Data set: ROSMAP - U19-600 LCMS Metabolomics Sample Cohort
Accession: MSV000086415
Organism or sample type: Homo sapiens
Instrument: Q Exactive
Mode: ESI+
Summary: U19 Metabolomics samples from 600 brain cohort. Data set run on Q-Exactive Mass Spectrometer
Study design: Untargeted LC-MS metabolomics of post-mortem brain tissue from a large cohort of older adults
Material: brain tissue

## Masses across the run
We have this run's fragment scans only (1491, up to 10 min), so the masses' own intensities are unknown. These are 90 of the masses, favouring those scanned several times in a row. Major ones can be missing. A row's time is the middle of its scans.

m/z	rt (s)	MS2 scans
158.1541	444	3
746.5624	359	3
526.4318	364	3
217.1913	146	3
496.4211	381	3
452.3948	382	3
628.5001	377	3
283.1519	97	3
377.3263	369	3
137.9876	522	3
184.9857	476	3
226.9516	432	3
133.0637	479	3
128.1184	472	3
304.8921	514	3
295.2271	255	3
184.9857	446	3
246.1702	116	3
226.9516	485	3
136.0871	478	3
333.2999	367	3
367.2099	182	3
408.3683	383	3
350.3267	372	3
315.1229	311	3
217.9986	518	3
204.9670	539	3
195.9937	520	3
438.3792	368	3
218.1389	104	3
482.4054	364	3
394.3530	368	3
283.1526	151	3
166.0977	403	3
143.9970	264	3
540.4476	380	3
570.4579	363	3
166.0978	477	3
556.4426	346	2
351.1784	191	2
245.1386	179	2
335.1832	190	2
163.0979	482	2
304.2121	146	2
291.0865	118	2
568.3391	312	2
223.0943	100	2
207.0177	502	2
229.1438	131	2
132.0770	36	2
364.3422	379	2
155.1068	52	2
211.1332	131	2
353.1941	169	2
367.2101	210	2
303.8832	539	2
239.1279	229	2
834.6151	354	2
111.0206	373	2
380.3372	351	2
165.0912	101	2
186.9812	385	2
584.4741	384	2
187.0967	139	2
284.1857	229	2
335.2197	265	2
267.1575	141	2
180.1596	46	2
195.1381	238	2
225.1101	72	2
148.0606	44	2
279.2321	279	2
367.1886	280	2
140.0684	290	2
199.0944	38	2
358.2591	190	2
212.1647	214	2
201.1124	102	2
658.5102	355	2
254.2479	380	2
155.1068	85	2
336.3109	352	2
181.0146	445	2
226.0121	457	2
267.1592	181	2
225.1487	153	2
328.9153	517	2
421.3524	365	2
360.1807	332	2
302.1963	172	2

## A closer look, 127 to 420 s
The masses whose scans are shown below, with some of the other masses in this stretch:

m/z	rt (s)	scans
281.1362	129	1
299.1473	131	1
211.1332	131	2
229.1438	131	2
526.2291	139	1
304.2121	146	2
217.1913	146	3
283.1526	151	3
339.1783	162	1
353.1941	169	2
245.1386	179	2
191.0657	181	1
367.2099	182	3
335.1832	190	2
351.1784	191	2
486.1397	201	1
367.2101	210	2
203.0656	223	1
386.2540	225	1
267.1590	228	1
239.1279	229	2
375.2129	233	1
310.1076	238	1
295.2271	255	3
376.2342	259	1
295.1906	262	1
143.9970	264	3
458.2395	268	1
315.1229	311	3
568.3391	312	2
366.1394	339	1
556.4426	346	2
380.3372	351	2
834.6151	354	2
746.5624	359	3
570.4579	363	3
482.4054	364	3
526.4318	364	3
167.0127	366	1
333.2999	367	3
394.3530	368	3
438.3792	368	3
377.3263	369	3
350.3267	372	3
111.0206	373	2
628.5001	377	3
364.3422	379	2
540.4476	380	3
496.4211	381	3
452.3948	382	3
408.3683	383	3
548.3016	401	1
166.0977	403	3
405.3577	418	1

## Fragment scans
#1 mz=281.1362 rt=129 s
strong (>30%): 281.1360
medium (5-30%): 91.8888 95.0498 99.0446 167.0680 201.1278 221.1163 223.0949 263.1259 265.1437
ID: Ion formula probably C13H22NaO5+.
Annotated peaks:
  m/z 281.1360 C13H22NaO5+ precursor
  m/z 263.1259 C13H20NaO4+ (loss of H2O)
  m/z 223.0949 C10H16NaO4+ (loss of C3H6O)
  m/z 221.1163 C11H18NaO3+ (loss of C2H4O2)
  m/z 167.0680 C7H12NaO3+
  m/z 99.0446 C5H7O2+
  m/z 95.0498 C6H7O+

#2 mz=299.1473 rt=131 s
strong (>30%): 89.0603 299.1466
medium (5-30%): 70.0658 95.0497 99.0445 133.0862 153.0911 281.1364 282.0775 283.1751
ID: Losses from the precursor: H2O to 281.1364. Low-mass fragments fit 133.0862 C6H13O3+, 99.0445 C5H7O2+, 95.0497 C6H7O+, 89.0603 C4H9O2+.

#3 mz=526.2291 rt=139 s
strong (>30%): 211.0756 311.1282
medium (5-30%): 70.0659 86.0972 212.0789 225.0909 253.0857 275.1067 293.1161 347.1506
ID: C25H36NO11+; most likely C25H32O11 as [M+NH4]+. No structure assigned.
Annotated peaks:
  m/z 347.1506 C19H23O6+
  m/z 275.1067 C19H15O2+
  m/z 225.0909 C15H13O2+
  m/z 211.0756 C14H11O2+

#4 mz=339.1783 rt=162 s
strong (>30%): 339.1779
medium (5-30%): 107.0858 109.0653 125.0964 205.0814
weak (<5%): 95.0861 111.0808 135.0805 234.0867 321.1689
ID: C16H28NaO6+; most likely C16H28O6 as [M+Na]+. No structure assigned. Another ion of the same compound would help confirm this.
Annotated peaks:
  m/z 339.1779 C16H28NaO6+ precursor
  m/z 321.1689 C16H26NaO5+ (loss of H2O)
  m/z 135.0805 C9H11O+
  m/z 125.0964 C8H13O+
  m/z 111.0808 C7H11O+
  m/z 109.0653 C7H9O+
  m/z 107.0858 C8H11+
  m/z 95.0861 C7H11+

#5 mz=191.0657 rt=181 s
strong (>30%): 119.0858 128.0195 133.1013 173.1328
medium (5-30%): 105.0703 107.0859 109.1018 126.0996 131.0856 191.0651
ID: Low-mass fragments fit 131.0856 C10H11+, 105.0703 C8H9+.

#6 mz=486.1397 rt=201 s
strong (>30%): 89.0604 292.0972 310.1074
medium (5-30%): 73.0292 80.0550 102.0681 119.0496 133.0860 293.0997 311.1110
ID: Losses from the precursor: C6H8O6 to 310.1074. Low-mass fragments fit 133.0860 C6H13O3+, 89.0604 C4H9O2+.

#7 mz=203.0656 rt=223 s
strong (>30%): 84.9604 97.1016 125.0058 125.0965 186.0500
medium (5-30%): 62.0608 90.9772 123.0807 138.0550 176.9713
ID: Low-mass fragments fit 138.0550 C7H8NO2+.

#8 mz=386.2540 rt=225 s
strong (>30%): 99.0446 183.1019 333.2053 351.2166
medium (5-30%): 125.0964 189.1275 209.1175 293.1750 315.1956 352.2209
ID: Ion formula probably C20H36NO6+.
Annotated peaks:
  m/z 315.1956 C20H27O3+
  m/z 293.1750 C17H25O4+
  m/z 209.1175 C12H17O3+
  m/z 189.1275 C13H17O+
  m/z 183.1019 C10H15O3+
  m/z 125.0964 C8H13O+
  m/z 99.0446 C5H7O2+

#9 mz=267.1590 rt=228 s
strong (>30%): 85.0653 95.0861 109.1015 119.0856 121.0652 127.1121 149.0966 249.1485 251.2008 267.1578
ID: C15H23O4+; most likely C15H22O4 as [M+H]+. No structure assigned.
Annotated peaks:
  m/z 267.1578 C15H23O4+ precursor
  m/z 249.1485 C15H21O3+ (loss of H2O)
  m/z 149.0966 C10H13O+
  m/z 127.1121 C8H15O+
  m/z 121.0652 C8H9O+
  m/z 119.0856 C9H11+
  m/z 109.1015 C8H13+
  m/z 95.0861 C7H11+
  m/z 85.0653 C5H9O+

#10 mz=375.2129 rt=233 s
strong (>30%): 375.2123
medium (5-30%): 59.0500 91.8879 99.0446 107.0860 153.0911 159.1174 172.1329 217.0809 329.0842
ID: Losses from the precursor: C8H13NO5 to 172.1329. Low-mass fragments fit 159.1174 C12H15+, 107.0860 C8H11+, 99.0446 C5H7O2+.

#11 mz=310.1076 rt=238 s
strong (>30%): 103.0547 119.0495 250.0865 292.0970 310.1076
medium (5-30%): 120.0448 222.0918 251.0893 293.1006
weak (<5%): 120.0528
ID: [M+H]+ of C18H15NO4; best candidate, uncertain: O=C(O)CCc1nc(-c2ccc(O)cc2)c(-c2ccccc2)o1.
Ranked candidates for C18H15NO4 [M+H]+:
  O=C(O)CCc1nc(-c2ccc(O)cc2)c(-c2ccccc2)o1 (0.51)
  O=C(O)CCc1nc(-c2ccccc2)c(-c2ccc(O)cc2)o1 (0.11)
  other (0.38)
Annotated peaks:
  m/z 310.1076 C18H16NO4+ precursor
  m/z 292.0970 C18H14NO3+ (loss of H2O)
  m/z 250.0865 C16H12NO2+ (loss of C2H4O2)
  m/z 222.0918 C15H12NO+ (loss of C3H4O3)
  m/z 120.0448 C7H6NO+
  m/z 119.0495 C8H7O+
  m/z 103.0547 C8H7+

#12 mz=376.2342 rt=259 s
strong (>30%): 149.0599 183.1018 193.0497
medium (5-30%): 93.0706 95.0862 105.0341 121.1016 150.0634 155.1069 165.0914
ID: Low-mass fragments fit 155.1069 C9H15O2+, 121.1016 C9H13+, 95.0862 C7H11+, 93.0706 C7H9+.

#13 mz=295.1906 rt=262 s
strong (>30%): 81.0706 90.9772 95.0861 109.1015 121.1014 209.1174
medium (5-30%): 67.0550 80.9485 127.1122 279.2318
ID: Ion formula probably C17H27O4+.
Annotated peaks:
  m/z 209.1174 C12H17O3+ (loss of C5H10O)
  m/z 127.1122 C8H15O+
  m/z 121.1014 C9H13+
  m/z 109.1015 C8H13+
  m/z 95.0861 C7H11+
  m/z 81.0706 C6H9+
  m/z 67.0550 C5H7+

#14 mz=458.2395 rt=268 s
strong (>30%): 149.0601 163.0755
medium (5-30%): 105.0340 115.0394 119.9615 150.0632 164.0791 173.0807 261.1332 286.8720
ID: C22H36NO9+; most likely C22H32O9 as [M+NH4]+. No structure assigned.
Annotated peaks:
  m/z 261.1332 C12H21O6+
  m/z 173.0807 C8H13O4+
  m/z 163.0755 C10H11O2+
  m/z 149.0601 C9H9O2+
  m/z 115.0394 C5H7O3+
  m/z 105.0340 C7H5O+

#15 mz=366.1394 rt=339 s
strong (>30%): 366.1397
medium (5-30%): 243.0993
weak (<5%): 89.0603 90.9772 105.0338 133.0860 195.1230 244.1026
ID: Low-mass fragments fit 133.0860 C6H13O3+, 89.0603 C4H9O2+.

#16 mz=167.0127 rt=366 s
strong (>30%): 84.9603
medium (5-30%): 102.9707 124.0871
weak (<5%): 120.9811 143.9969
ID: Reads as calcium adduct ion (CaC5H7N2O2+).

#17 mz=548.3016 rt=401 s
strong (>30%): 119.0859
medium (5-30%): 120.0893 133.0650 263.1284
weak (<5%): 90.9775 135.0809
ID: Low-mass fragments fit 133.0650 C9H9O+, 119.0859 C9H11+.

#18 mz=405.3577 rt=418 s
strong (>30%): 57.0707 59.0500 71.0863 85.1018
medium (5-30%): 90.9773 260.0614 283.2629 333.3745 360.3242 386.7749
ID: Ion formula probably C23H49O5+.
Annotated peaks:
  m/z 85.1018 C6H13+
  m/z 71.0863 C5H11+
  m/z 59.0500 C3H7O+
  m/z 57.0707 C4H9+

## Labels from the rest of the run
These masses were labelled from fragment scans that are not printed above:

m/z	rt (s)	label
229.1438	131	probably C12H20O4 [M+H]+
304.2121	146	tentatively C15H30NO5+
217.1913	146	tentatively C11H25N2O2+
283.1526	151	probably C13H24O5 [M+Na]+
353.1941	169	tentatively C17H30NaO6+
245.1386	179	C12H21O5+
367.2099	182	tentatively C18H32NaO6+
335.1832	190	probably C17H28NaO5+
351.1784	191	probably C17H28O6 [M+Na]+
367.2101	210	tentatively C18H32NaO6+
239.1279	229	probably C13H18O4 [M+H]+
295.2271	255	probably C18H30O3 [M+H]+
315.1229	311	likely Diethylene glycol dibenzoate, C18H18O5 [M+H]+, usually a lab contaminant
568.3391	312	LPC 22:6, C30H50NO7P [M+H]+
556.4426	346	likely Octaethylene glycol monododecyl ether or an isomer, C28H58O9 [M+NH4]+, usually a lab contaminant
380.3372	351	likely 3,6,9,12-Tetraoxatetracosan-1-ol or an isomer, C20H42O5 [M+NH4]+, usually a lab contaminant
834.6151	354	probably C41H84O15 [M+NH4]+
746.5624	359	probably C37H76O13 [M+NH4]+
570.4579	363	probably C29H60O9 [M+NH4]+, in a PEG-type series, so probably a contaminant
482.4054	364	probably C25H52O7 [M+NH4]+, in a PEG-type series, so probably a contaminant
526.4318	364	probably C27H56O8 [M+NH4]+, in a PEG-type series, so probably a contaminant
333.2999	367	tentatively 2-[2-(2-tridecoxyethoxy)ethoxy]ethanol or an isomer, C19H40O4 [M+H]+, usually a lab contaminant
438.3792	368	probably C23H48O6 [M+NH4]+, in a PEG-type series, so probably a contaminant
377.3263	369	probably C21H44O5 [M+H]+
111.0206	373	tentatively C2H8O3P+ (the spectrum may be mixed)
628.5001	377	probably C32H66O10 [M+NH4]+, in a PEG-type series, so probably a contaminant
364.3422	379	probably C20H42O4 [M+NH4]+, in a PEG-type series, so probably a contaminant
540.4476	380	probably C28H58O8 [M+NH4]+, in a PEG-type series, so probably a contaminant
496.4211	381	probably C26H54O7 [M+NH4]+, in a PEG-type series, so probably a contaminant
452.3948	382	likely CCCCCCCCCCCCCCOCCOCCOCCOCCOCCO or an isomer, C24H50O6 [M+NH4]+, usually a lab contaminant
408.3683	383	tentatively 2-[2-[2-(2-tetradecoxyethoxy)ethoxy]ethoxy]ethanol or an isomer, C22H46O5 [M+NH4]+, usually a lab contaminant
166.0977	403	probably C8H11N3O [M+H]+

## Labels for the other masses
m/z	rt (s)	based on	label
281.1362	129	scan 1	tentatively C13H22NaO5+
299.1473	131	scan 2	not assigned
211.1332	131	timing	probably [M+H-H2O]+ of the molecule that gives 229.1438 (C12H20O4)
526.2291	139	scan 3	probably C25H32O11 [M+NH4]+
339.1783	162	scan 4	probably C16H28O6 [M+Na]+
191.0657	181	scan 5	not assigned
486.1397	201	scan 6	not assigned
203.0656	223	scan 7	not assigned
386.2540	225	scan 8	tentatively C20H36NO6+
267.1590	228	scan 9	probably C15H22O4 [M+H]+
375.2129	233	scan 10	not assigned
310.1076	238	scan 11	tentatively O=C(O)CCc1nc(-c2ccc(O)cc2)c(-c2ccccc2)o1, C18H15NO4 [M+H]+
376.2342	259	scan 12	not assigned
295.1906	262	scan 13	tentatively C17H27O4+
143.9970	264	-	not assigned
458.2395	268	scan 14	probably C22H32O9 [M+NH4]+
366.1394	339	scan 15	not assigned
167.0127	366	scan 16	probably a calcium adduct ion
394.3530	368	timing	probably [M+NH4]+ of the molecule that gives 377.3263 (C21H44O5)
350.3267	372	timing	probably [M+NH4]+ of the molecule that gives 333.2999 (tentatively 2-[2-(2-tridecoxyethoxy)ethoxy]ethanol or an isomer), usually a lab contaminant
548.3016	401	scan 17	not assigned
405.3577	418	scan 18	tentatively C23H49O5+

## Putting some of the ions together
- At 131 s, 2 masses probably come from one molecule, C12H20O4: 229.1438 [M+H]+ and 211.1332 [M+H-H2O]+.
- At 367 s, 2 masses probably come from one molecule, tentatively 2-[2-(2-tridecoxyethoxy)ethoxy]ethanol or an isomer (C19H40O4), usually a lab contaminant: 333.2999 [M+H]+ and 350.3267 [M+NH4]+.
- At 369 s, 2 masses probably come from one molecule, C21H44O5: 377.3263 [M+H]+ and 394.3530 [M+NH4]+.